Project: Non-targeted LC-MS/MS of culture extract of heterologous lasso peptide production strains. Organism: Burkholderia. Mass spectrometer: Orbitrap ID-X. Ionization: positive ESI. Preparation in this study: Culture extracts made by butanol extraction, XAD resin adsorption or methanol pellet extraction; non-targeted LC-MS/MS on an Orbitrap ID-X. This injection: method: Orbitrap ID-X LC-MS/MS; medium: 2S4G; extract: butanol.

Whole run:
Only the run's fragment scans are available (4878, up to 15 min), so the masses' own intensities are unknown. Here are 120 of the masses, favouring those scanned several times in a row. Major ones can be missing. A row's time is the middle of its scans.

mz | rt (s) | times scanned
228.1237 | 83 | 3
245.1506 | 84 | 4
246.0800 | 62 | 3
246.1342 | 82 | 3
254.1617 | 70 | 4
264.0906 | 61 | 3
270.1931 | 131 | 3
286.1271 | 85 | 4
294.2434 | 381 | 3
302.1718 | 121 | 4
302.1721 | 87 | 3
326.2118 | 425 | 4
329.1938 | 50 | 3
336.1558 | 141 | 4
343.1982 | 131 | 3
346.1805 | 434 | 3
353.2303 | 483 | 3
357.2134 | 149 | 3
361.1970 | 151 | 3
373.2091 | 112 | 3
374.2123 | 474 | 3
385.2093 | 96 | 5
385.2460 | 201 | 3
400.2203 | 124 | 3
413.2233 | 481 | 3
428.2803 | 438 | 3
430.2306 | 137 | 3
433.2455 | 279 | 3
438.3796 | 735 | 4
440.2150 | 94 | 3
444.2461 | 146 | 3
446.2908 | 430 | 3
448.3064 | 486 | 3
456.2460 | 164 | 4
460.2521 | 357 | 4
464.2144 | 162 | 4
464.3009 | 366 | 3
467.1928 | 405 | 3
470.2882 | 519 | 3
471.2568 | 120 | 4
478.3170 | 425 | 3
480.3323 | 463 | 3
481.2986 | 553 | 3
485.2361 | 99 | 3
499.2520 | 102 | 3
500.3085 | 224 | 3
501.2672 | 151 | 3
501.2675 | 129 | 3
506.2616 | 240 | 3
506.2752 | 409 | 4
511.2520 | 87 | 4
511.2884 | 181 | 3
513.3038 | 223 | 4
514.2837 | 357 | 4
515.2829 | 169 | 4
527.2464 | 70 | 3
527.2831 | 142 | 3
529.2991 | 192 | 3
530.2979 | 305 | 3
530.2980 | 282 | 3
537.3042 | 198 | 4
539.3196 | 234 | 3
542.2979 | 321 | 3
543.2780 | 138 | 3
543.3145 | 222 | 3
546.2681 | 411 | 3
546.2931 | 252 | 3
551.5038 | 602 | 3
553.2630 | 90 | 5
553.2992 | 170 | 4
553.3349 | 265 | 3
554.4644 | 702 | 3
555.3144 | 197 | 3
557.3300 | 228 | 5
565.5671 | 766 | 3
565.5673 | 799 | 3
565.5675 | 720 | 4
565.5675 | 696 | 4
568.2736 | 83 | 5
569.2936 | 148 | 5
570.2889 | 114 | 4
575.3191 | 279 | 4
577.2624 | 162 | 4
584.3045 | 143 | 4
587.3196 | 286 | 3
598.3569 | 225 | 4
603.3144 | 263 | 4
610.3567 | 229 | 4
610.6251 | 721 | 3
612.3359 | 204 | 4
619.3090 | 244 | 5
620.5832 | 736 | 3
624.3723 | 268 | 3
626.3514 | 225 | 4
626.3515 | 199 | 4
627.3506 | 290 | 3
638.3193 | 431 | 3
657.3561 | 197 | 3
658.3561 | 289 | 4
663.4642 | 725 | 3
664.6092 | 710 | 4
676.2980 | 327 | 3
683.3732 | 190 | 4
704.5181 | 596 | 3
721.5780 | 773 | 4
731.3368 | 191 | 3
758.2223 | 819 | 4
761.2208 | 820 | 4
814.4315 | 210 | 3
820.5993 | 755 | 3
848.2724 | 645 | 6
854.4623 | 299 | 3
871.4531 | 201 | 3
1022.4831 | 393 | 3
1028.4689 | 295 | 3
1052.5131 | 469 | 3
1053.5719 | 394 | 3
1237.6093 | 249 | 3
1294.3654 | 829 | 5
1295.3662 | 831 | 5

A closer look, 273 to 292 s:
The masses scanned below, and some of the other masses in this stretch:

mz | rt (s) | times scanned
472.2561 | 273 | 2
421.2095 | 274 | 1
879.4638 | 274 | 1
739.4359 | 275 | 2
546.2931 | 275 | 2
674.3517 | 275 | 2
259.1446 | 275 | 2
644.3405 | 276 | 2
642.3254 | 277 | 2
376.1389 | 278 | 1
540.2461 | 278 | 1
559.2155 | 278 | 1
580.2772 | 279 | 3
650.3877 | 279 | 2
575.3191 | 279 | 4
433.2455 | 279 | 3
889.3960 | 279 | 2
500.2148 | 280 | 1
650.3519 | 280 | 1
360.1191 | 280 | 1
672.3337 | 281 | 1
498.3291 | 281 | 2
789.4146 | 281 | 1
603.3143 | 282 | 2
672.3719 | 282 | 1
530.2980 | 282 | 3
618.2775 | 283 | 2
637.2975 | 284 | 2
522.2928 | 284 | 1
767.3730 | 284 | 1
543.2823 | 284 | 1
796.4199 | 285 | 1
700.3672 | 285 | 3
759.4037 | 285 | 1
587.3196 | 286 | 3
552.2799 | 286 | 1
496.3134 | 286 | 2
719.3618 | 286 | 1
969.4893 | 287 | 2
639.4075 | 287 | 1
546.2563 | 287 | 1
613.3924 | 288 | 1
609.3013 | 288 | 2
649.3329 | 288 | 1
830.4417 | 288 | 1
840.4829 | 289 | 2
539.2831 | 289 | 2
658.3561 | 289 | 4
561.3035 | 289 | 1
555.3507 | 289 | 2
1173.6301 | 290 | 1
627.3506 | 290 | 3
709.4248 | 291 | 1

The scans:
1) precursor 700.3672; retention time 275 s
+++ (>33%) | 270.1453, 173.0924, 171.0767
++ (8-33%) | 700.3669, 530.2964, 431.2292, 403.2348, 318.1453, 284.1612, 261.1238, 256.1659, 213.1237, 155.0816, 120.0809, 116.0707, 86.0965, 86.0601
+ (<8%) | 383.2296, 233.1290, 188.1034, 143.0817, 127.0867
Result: By mass alone: 173.0924 C7H13N2O3+, 171.0767 C7H11N2O3+, 155.0816 C7H11N2O2+, 143.0817 C6H11N2O2+, 127.0867 C6H11N2O+, 120.0809 C8H10N+, 116.0707 C5H10NO2+, 86.0965 C5H12N+, 86.0601 C4H8NO+. Formula candidates: C40H48F2N5O4+ 0.35; C37H49F3N5O5+ 0.14. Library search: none.

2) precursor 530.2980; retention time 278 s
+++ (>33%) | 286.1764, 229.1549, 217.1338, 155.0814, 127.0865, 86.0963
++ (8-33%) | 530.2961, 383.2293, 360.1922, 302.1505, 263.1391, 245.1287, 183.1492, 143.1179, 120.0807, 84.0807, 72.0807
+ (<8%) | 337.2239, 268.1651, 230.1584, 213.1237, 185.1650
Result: Likely formula C27H39N5O6 ([M+H]+, ion C27H40N5O6+). Class: Polypeptides.
Peak formulas, by exact mass: m/z 530.2961 C27H40N5O6+ precursor; m/z 383.2293 C18H31N4O5+ (C9H9NO lost); m/z 360.1922 C19H26N3O4+ (C8H14N2O2 lost); m/z 337.2239 C17H29N4O3+ (C10H11NO3 lost); m/z 302.1505 C16H20N3O3+; m/z 286.1764 C13H24N3O4+; m/z 268.1651 C13H22N3O3+; m/z 263.1391 C14H19N2O3+; m/z 245.1287 C14H17N2O2+; m/z 229.1549 C11H21N2O3+; m/z 217.1338 C13H17N2O+; m/z 213.1237 C10H17N2O3+; m/z 185.1650 C10H21N2O+; m/z 183.1492 C10H19N2O+; m/z 155.0814 C7H11N2O2+; m/z 143.1179 C7H15N2O+; m/z 127.0865 C6H11N2O+; m/z 120.0807 C8H10N+; m/z 86.0963 C5H12N+; m/z 84.0807 C5H10N+; m/z 72.0807 C4H10N+

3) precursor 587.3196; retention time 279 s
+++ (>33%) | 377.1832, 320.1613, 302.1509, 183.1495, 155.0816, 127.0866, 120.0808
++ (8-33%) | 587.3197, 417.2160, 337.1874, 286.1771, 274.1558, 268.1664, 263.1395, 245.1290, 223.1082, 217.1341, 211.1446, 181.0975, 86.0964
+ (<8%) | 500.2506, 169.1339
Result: Likely formula C29H42N6O7 ([M+H]+, ion C29H43N6O7+).
Peak formulas, by exact mass: m/z 587.3197 C29H43N6O7+ precursor; m/z 500.2506 C25H34N5O6+ (C4H9NO lost); m/z 417.2160 C26H29N2O3+; m/z 377.1832 C18H25N4O5+; m/z 337.1874 C16H25N4O4+; m/z 320.1613 C16H22N3O4+; m/z 302.1509 C16H20N3O3+; m/z 286.1771 C13H24N3O4+; m/z 274.1558 C15H20N3O2+; m/z 268.1664 C13H22N3O3+; m/z 263.1395 C14H19N2O3+; m/z 245.1290 C14H17N2O2+; m/z 223.1082 C11H15N2O3+; m/z 217.1341 C13H17N2O+; m/z 211.1446 C11H19N2O2+; m/z 183.1495 C10H19N2O+; m/z 181.0975 C9H13N2O2+; m/z 169.1339 C9H17N2O+; m/z 155.0816 C7H11N2O2+; m/z 127.0866 C6H11N2O+; m/z 120.0808 C8H10N+; m/z 86.0964 C5H12N+

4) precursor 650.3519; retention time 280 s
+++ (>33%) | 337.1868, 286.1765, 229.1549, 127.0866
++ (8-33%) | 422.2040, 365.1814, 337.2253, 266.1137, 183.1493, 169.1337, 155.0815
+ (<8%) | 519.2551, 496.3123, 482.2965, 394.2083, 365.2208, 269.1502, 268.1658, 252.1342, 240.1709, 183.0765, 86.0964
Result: Likely formula C30H47N7O9 ([M+H]+, ion C30H48N7O9+).
Peak formulas, by exact mass: m/z 482.2965 C23H40N5O6+ (C7H8N2O3 lost); m/z 422.2040 C19H28N5O6+; m/z 268.1658 C13H22N3O3+; m/z 266.1137 C12H16N3O4+; m/z 240.1709 C12H22N3O2+; m/z 229.1549 C11H21N2O3+; m/z 183.1493 C10H19N2O+; m/z 169.1337 C9H17N2O+; m/z 155.0815 C7H11N2O2+; m/z 127.0866 C6H11N2O+

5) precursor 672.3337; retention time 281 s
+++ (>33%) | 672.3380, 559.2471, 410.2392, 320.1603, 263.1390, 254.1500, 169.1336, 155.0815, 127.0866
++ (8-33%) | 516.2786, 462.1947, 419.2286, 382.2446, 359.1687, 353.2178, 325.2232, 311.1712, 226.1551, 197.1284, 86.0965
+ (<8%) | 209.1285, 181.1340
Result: Comes out with scan 4, and together they fit one molecule, C30H47N7O9, as [M+H]+ there and [M+Na]+ here. Without that clue: By mass alone: 169.1336 C9H17N2O+, 155.0815 C7H11N2O2+, 127.0866 C6H11N2O+, 86.0965 C5H12N+. No formula scored well. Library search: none.

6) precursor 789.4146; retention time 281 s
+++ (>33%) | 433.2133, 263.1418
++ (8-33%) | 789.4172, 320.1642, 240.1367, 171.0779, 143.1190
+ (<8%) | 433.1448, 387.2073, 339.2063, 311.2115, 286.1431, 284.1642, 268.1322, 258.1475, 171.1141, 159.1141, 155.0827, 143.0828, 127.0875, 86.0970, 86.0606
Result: Ion formula probably C35H58N8NaO11+. Another ion of the same compound would help confirm this.
Peak formulas, by exact mass: m/z 789.4172 C35H58N8NaO11+ precursor; m/z 339.2063 C21H27N2O2+; m/z 240.1367 C14H19NNaO+; m/z 171.0779 C10H12NaO+; m/z 143.1190 C7H15N2O+; m/z 127.0875 C6H11N2O+

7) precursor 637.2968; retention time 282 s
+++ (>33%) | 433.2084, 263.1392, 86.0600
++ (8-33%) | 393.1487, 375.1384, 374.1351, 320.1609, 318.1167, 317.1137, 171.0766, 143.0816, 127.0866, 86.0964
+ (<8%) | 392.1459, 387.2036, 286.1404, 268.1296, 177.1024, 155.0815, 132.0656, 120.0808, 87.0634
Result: Likely formula C32H40N6O8 ([M+H]+, ion C32H41N6O8+).
Possible structures for C32H40N6O8 [M+H]+ (probability): NCC(=O)NC(Cc1ccccc1)C(=O)N1CC(O)CC1C(=O)NCC(=O)N1CCCC1C(=O)NC(Cc1ccccc1)C(=O)O (in silico): 16%; other: 84%
Peak formulas, by exact mass: m/z 433.2084 C21H29N4O6+; m/z 392.1459 C18H22N3O7+; m/z 375.1384 C13H21N5O8+•; m/z 374.1351 C18H20N3O6+; m/z 320.1609 C16H22N3O4+; m/z 263.1392 C14H19N2O3+; m/z 177.1024 C10H13N2O+; m/z 171.0766 C7H11N2O3+; m/z 155.0815 C7H11N2O2+; m/z 143.0816 C6H11N2O2+; m/z 132.0656 C5H10NO3+; m/z 127.0866 C6H11N2O+; m/z 120.0808 C8H10N+; m/z 86.0964 C5H12N+; m/z 86.0600 C4H8NO+

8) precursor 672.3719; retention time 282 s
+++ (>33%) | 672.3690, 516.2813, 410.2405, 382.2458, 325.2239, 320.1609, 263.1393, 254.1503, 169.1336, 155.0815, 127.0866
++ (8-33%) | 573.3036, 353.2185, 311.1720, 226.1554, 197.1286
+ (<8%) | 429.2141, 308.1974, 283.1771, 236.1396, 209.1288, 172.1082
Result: By mass alone: 172.1082 C7H14N3O2+, 169.1336 C9H17N2O+, 155.0815 C7H11N2O2+, 127.0866 C6H11N2O+. No formula scored well. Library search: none.

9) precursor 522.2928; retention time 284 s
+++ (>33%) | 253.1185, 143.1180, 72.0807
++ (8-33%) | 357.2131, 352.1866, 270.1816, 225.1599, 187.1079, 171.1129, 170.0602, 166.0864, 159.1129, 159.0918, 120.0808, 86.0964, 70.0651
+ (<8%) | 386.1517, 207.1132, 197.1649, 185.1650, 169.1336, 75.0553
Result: Likely formula C25H39N5O7 ([M+H]+, ion C25H40N5O7+). Class: Carboxylic acids and derivatives.
Possible structures for C25H39N5O7 [M+H]+ (probability): CC(C)CC(NC(=O)CN)C(=O)NC(C(=O)NC(CO)C(=O)NC(Cc1ccccc1)C(=O)O)C(C)C (in silico): 12%; other: 88%
Peak formulas, by exact mass: m/z 357.2131 C16H29N4O5+ (C9H11NO2 lost); m/z 352.1866 C17H26N3O5+ (C8H14N2O2 lost); m/z 270.1816 C13H24N3O3+; m/z 253.1185 C12H17N2O4+; m/z 225.1599 C12H21N2O2+; m/z 207.1132 C11H15N2O2+; m/z 197.1649 C11H21N2O+; m/z 187.1079 C8H15N2O3+; m/z 185.1650 C10H21N2O+; m/z 171.1129 C8H15N2O2+; m/z 170.0602 C11H8NO+; m/z 169.1336 C9H17N2O+; m/z 166.0864 C9H12NO2+; m/z 159.1129 C7H15N2O2+; m/z 159.0918 C10H11N2+; m/z 143.1180 C7H15N2O+; m/z 120.0808 C8H10N+; m/z 86.0964 C5H12N+; m/z 75.0553 C2H7N2O+; m/z 72.0807 C4H10N+; m/z 70.0651 C4H8N+

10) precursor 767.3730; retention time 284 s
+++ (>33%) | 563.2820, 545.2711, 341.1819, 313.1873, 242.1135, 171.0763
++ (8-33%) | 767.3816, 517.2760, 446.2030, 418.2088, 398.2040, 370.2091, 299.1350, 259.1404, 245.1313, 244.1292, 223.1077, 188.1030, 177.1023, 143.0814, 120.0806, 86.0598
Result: By mass alone: 171.0763 C7H11N2O3+, 143.0814 C6H11N2O2+, 120.0806 C8H10N+, 86.0598 C4H8NO+. No formula scored well. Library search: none.

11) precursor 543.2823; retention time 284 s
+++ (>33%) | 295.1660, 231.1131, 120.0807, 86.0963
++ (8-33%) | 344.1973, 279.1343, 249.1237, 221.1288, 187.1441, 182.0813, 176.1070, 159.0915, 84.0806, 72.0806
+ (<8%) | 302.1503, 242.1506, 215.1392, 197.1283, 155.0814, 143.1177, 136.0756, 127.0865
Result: Likely formula C28H38N4O7 ([M+H]+, ion C28H39N4O7+). Class: Carboxylic acids and derivatives.
Possible structures for C28H38N4O7 [M+H]+ (probability): CC(C)CC(NC(=O)C(NC(=O)C(N)Cc1ccccc1)C(C)O)C(=O)NC(Cc1ccc(O)cc1)C(=O)O (in silico): 11%; other: 89%
Peak formulas, by exact mass: m/z 344.1973 C19H26N3O3+ (C9H13NO4 lost); m/z 302.1503 C16H20N3O3+; m/z 295.1660 C15H23N2O4+; m/z 279.1343 C14H19N2O4+; m/z 249.1237 C13H17N2O3+; m/z 242.1506 C11H20N3O3+; m/z 231.1131 C13H15N2O2+; m/z 221.1288 C12H17N2O2+; m/z 215.1392 C10H19N2O3+; m/z 197.1283 C10H17N2O2+; m/z 187.1441 C9H19N2O2+; m/z 182.0813 C9H12NO3+; m/z 176.1070 C11H14NO+; m/z 159.0915 C10H11N2+; m/z 155.0814 C7H11N2O2+; m/z 143.1177 C7H15N2O+; m/z 136.0756 C8H10NO+; m/z 127.0865 C6H11N2O+; m/z 120.0807 C8H10N+; m/z 86.0963 C5H12N+; m/z 84.0806 C5H10N+; m/z 72.0806 C4H10N+

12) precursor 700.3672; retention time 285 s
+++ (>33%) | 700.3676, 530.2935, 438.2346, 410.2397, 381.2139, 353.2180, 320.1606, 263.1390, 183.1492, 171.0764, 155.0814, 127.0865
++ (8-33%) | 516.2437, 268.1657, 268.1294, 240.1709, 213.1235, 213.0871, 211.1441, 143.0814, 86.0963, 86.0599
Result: By mass alone: 171.0764 C7H11N2O3+, 155.0814 C7H11N2O2+, 143.0814 C6H11N2O2+, 127.0865 C6H11N2O+, 86.0963 C5H12N+, 86.0599 C4H8NO+. Formula candidates: C40H48F2N5O4+ 0.35; C37H49F3N5O5+ 0.14. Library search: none.

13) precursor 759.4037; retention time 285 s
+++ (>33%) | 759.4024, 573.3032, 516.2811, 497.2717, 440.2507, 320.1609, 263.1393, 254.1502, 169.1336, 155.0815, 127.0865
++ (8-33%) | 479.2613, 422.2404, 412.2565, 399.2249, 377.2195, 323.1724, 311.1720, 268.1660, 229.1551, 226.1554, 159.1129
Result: By mass alone: 169.1336 C9H17N2O+, 159.1129 C7H15N2O2+, 155.0815 C7H11N2O2+, 127.0865 C6H11N2O+. Formula candidates: C35H59N4O14+ 0.09. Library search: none.

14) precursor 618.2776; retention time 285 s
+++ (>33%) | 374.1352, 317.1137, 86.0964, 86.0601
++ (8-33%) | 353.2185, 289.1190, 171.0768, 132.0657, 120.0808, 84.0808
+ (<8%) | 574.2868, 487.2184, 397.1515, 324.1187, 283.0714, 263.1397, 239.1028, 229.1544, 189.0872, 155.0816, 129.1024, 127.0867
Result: By mass alone: 171.0768 C7H11N2O3+, 132.0657 C5H10NO3+, 129.1024 C6H13N2O+, 127.0867 C6H11N2O+, 120.0808 C8H10N+, 86.0964 C5H12N+, 86.0601 C4H8NO+, 84.0808 C5H10N+. No formula scored well. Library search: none.

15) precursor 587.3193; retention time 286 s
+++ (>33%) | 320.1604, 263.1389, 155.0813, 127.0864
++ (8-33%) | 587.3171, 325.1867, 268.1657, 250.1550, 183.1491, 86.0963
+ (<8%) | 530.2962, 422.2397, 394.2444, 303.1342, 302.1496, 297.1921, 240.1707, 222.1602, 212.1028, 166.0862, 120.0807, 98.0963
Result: Likely formula C29H42N6O7 ([M+H]+, ion C29H43N6O7+). Class: Polypeptides.
Possible structures for C29H42N6O7 [M+H]+ (probability): CC(C)CC(NC(=O)C1CCCN1C(=O)CN)C(=O)NCC(=O)N1CCCC1C(=O)NC(Cc1ccccc1)C(=O)O (in silico): 12%; other: 88%
Peak formulas, by exact mass: m/z 587.3171 C29H43N6O7+ precursor; m/z 325.1867 C15H25N4O4+; m/z 320.1604 C16H22N3O4+; m/z 268.1657 C13H22N3O3+; m/z 263.1389 C14H19N2O3+; m/z 250.1550 C13H20N3O2+; m/z 212.1028 C9H14N3O3+; m/z 183.1491 C10H19N2O+; m/z 155.0813 C7H11N2O2+; m/z 127.0864 C6H11N2O+; m/z 86.0963 C5H12N+

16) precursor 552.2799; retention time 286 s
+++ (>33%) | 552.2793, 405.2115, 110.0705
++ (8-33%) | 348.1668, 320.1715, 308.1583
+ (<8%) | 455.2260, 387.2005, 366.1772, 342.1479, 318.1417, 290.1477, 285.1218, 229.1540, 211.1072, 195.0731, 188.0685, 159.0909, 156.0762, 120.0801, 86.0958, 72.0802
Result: Comes out with scan 2, and the two masses fit one molecule, C27H39N5O6, as [M+H]+ there and [M+Na]+ here. So this ion is probably C27H39N5NaO6+.
Peak formulas, by exact mass: m/z 552.2793 C27H39N5NaO6+ precursor; m/z 405.2115 C18H30N4NaO5+ (C9H9NO lost); m/z 348.1668 C16H22N5O4+; m/z 342.1479 C21H21NNaO2+; m/z 320.1715 C15H22N5O3+; m/z 308.1583 C13H23N3NaO4+; m/z 211.1072 C10H15N2O3+; m/z 86.0958 C5H12N+

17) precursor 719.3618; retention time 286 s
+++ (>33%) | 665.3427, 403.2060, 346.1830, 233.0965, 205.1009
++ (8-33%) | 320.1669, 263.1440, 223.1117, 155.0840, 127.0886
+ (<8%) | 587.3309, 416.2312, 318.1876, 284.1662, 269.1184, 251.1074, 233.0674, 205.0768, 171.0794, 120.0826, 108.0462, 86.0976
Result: Ion formula probably C34H51N6O11+.
Peak formulas, by exact mass: m/z 346.1830 C11H28N3O9+; m/z 269.1184 C17H17O3+; m/z 263.1440 C19H19O+; m/z 251.1074 C17H15O2+; m/z 233.0965 C17H13O+; m/z 233.0674 C10H9N4O3+; m/z 223.1117 C16H15O+; m/z 205.1009 C16H13+; m/z 205.0768 C14H9N2+

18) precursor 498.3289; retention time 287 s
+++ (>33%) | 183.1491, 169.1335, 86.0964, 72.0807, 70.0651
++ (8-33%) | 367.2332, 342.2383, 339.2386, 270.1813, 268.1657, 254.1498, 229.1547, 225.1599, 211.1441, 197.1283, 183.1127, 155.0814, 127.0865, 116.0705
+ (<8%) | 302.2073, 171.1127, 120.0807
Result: Likely formula C24H43N5O6 ([M+H]+, ion C24H44N5O6+). Class: Polypeptides.
Peak formulas, by exact mass: m/z 367.2332 C18H31N4O4+ (C6H13NO2 lost); m/z 342.2383 C17H32N3O4+ (C7H12N2O2 lost); m/z 339.2386 C17H31N4O3+ (C7H13NO3 lost); m/z 302.2073 C14H28N3O4+ (C10H16N2O2 lost); m/z 270.1813 C13H24N3O3+; m/z 268.1657 C13H22N3O3+; m/z 254.1498 C12H20N3O3+; m/z 229.1547 C11H21N2O3+; m/z 225.1599 C12H21N2O2+; m/z 211.1441 C11H19N2O2+; m/z 197.1283 C10H17N2O2+; m/z 183.1491 C10H19N2O+; m/z 183.1127 C9H15N2O2+; m/z 171.1127 C8H15N2O2+; m/z 169.1335 C9H17N2O+; m/z 155.0814 C7H11N2O2+; m/z 127.0865 C6H11N2O+; m/z 120.0807 C8H10N+; m/z 116.0705 C5H10NO2+; m/z 86.0964 C5H12N+; m/z 72.0807 C4H10N+; m/z 70.0651 C4H8N+

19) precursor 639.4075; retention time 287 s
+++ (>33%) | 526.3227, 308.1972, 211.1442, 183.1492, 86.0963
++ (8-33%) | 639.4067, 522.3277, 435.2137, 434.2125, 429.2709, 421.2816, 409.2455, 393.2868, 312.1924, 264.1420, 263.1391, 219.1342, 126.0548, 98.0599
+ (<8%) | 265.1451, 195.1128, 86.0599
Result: Likely formula C31H54N6O8 ([M+H]+, ion C31H55N6O8+). Class: Polypeptides.
Peak formulas, by exact mass: m/z 639.4067 C31H55N6O8+ precursor; m/z 526.3227 C25H44N5O7+ (C6H11NO lost); m/z 522.3277 C26H44N5O6+ (C5H11NO2 lost); m/z 435.2137 C22H31N2O7+; m/z 429.2709 C20H37N4O6+; m/z 409.2455 C20H33N4O5+; m/z 393.2868 C21H37N4O3+; m/z 312.1924 C15H26N3O4+; m/z 308.1972 C16H26N3O3+; m/z 265.1451 C16H17N4+; m/z 263.1391 C14H19N2O3+; m/z 219.1342 C9H19N2O4+; m/z 211.1442 C11H19N2O2+; m/z 195.1128 C10H15N2O2+; m/z 183.1492 C10H19N2O+; m/z 126.0548 C6H8NO2+; m/z 98.0599 C5H8NO+; m/z 86.0963 C5H12N+; m/z 86.0599 C4H8NO+

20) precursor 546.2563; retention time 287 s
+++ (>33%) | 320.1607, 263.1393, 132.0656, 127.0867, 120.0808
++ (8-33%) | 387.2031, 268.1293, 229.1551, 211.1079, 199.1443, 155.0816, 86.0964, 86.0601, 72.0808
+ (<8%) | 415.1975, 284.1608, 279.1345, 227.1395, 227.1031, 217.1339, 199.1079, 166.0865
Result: Likely formula C26H35N5O8 ([M+H]+, ion C26H36N5O8+).
Peak formulas, by exact mass: m/z 415.1975 C21H27N4O5+ (C5H9NO3 lost); m/z 320.1607 C16H22N3O4+; m/z 284.1608 C13H22N3O4+; m/z 268.1293 C12H18N3O4+; m/z 263.1393 C14H19N2O3+; m/z 229.1551 C11H21N2O3+; m/z 227.1031 C10H15N2O4+; m/z 217.1339 C13H17N2O+; m/z 211.1079 C10H15N2O3+; m/z 199.1443 C10H19N2O2+; m/z 199.1079 C9H15N2O3+; m/z 155.0816 C7H11N2O2+; m/z 132.0656 C5H10NO3+; m/z 127.0867 C6H11N2O+; m/z 120.0808 C8H10N+; m/z 86.0964 C5H12N+; m/z 86.0601 C4H8NO+; m/z 72.0808 C4H10N+

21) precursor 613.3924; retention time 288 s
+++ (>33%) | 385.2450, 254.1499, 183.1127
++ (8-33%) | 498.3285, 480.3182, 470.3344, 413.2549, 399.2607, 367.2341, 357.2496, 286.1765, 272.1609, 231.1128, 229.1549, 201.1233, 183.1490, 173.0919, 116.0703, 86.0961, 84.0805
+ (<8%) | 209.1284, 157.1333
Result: Likely formula C29H52N6O8 ([M+H]+, ion C29H53N6O8+).
Peak formulas, by exact mass: m/z 498.3285 C24H44N5O6+ (C5H9NO2 lost); m/z 480.3182 C24H42N5O5+ (C5H11NO3 lost); m/z 470.3344 C23H44N5O5+ (C6H9NO3 lost); m/z 413.2549 C22H37O7+; m/z 399.2607 C19H35N4O5+; m/z 385.2450 C18H33N4O5+; m/z 357.2496 C17H33N4O4+; m/z 286.1765 C13H24N3O4+; m/z 272.1609 C12H22N3O4+; m/z 254.1499 C12H20N3O3+; m/z 231.1128 C13H15N2O2+; m/z 229.1549 C11H21N2O3+; m/z 209.1284 C11H17N2O2+; m/z 201.1233 C9H17N2O3+; m/z 183.1490 C10H19N2O+; m/z 183.1127 C9H15N2O2+; m/z 173.0919 C7H13N2O3+; m/z 157.1333 C8H17N2O+; m/z 116.0703 C5H10NO2+; m/z 86.0961 C5H12N+; m/z 84.0805 C5H10N+

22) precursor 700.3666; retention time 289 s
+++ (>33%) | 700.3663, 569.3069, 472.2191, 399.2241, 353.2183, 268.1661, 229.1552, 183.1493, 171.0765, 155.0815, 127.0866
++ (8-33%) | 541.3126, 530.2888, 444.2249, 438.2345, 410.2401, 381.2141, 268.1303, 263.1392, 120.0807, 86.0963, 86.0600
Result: Ion formula probably C34H50N7O9+.
Peak formulas, by exact mass: m/z 700.3663 C34H50N7O9+ precursor; m/z 569.3069 C29H41N6O6+ (C5H9NO3 lost); m/z 472.2191 C23H30N5O6+; m/z 438.2345 C20H32N5O6+; m/z 399.2241 C18H31N4O6+; m/z 381.2141 C18H29N4O5+; m/z 268.1661 C13H22N3O3+; m/z 263.1392 C14H19N2O3+; m/z 229.1552 C11H21N2O3+; m/z 183.1493 C10H19N2O+; m/z 171.0765 C7H11N2O3+; m/z 155.0815 C7H11N2O2+; m/z 127.0866 C6H11N2O+; m/z 120.0807 C8H10N+; m/z 86.0963 C5H12N+; m/z 86.0600 C4H8NO+

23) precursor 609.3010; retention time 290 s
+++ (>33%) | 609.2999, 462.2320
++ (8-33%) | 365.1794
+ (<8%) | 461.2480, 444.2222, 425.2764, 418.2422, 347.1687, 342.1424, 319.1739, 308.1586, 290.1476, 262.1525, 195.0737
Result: Comes out with scan 3, and the two masses fit one molecule, C29H42N6O7, as [M+H]+ there and [M+Na]+ here. The ion is then C29H42N6NaO7+.
Possible structures for C29H42N6O7 [M+Na]+ (probability): CC(C)CC(NC(=O)C1CCCN1C(=O)CN)C(=O)NCC(=O)N1CCCC1C(=O)NC(Cc1ccccc1)C(=O)O (in silico): 5%; CCC(C)C(NC(=O)C1CCCN1C(=O)CN)C(=O)NCC(=O)N1CCCC1C(=O)NC(Cc1ccccc1)C(=O)O (in silico): 5%; other: 90%
Peak formulas, by exact mass: m/z 609.2999 C29H42N6NaO7+ precursor; m/z 462.2320 C20H33N5NaO6+ (C9H9NO lost); m/z 262.1525 C12H21N3NaO2+

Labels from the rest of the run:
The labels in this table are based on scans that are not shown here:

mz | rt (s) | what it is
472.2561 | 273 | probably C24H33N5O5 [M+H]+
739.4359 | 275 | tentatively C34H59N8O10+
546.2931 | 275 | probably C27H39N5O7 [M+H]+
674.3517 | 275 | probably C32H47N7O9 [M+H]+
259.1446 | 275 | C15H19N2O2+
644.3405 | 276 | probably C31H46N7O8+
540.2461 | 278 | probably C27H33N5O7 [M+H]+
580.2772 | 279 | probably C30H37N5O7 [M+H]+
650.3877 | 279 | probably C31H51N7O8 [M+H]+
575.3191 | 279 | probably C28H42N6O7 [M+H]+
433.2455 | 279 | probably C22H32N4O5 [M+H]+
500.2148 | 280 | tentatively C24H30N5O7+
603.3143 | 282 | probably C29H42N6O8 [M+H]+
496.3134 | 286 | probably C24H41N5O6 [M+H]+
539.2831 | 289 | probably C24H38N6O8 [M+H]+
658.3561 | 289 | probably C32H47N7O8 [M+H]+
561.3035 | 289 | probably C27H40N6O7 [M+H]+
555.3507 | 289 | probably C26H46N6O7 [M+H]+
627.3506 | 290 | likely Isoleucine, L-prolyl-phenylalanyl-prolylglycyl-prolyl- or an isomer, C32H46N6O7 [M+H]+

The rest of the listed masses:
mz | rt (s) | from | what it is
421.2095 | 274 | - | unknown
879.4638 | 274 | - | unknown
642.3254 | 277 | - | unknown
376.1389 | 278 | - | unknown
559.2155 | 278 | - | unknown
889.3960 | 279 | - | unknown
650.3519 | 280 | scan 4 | probably C30H47N7O9 [M+H]+
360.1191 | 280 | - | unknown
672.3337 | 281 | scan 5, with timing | probably [M+Na]+ of the molecule that gives 650.3519 (C30H47N7O9)
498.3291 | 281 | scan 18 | probably C24H43N5O6 [M+H]+
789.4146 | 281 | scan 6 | tentatively C35H58N8NaO11+
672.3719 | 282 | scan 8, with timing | probably [M+Na]+ of the molecule that gives 650.3877 (C31H51N7O8)
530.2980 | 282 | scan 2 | probably C27H39N5O6 [M+H]+
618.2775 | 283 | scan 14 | unknown
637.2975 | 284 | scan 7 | probably C32H40N6O8 [M+H]+
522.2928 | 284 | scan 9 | probably C25H39N5O7 [M+H]+
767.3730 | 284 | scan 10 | unknown
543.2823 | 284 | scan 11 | probably C28H38N4O7 [M+H]+
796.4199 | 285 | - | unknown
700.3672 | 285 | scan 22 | tentatively C34H50N7O9+
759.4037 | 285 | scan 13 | unknown
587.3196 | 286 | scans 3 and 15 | probably C29H42N6O7 [M+H]+
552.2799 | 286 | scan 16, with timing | probably [M+Na]+ of the molecule that gives 530.2980 (C27H39N5O6)
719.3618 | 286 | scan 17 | tentatively C34H51N6O11+
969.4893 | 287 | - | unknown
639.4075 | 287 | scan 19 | probably C31H54N6O8 [M+H]+
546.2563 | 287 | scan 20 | probably C26H35N5O8 [M+H]+
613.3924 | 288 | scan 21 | probably C29H52N6O8 [M+H]+
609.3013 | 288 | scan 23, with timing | probably [M+Na]+ of the molecule that gives 587.3196 (C29H42N6O7)
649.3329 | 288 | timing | probably [M+Na]+ of the molecule that gives 627.3506 (C32H46N6O7)
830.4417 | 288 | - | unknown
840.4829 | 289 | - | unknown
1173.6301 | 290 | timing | probably [2M+H]+ of the molecule that gives 587.3196 (C29H42N6O7)
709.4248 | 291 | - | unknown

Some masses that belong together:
- At 279 s, 2 masses probably come from one molecule, C31H51N7O8: 650.3877 [M+H]+ and 672.3719 [M+Na]+.
- At 280 s, 2 masses probably come from one molecule, C30H47N7O9: 650.3519 [M+H]+ and 672.3337 [M+Na]+.
- At 282 s, 2 masses probably come from one molecule, C27H39N5O6: 530.2980 [M+H]+ and 552.2799 [M+Na]+.
- At 286 s, 3 masses probably come from one molecule, C29H42N6O7: 587.3196 [M+H]+, 609.3013 [M+Na]+ and 1173.6301 [2M+H]+.
- At 290 s, 2 masses probably come from one molecule, likely Isoleucine, L-prolyl-phenylalanyl-prolylglycyl-prolyl- or an isomer (C32H46N6O7): 627.3506 [M+H]+ and 649.3329 [M+Na]+.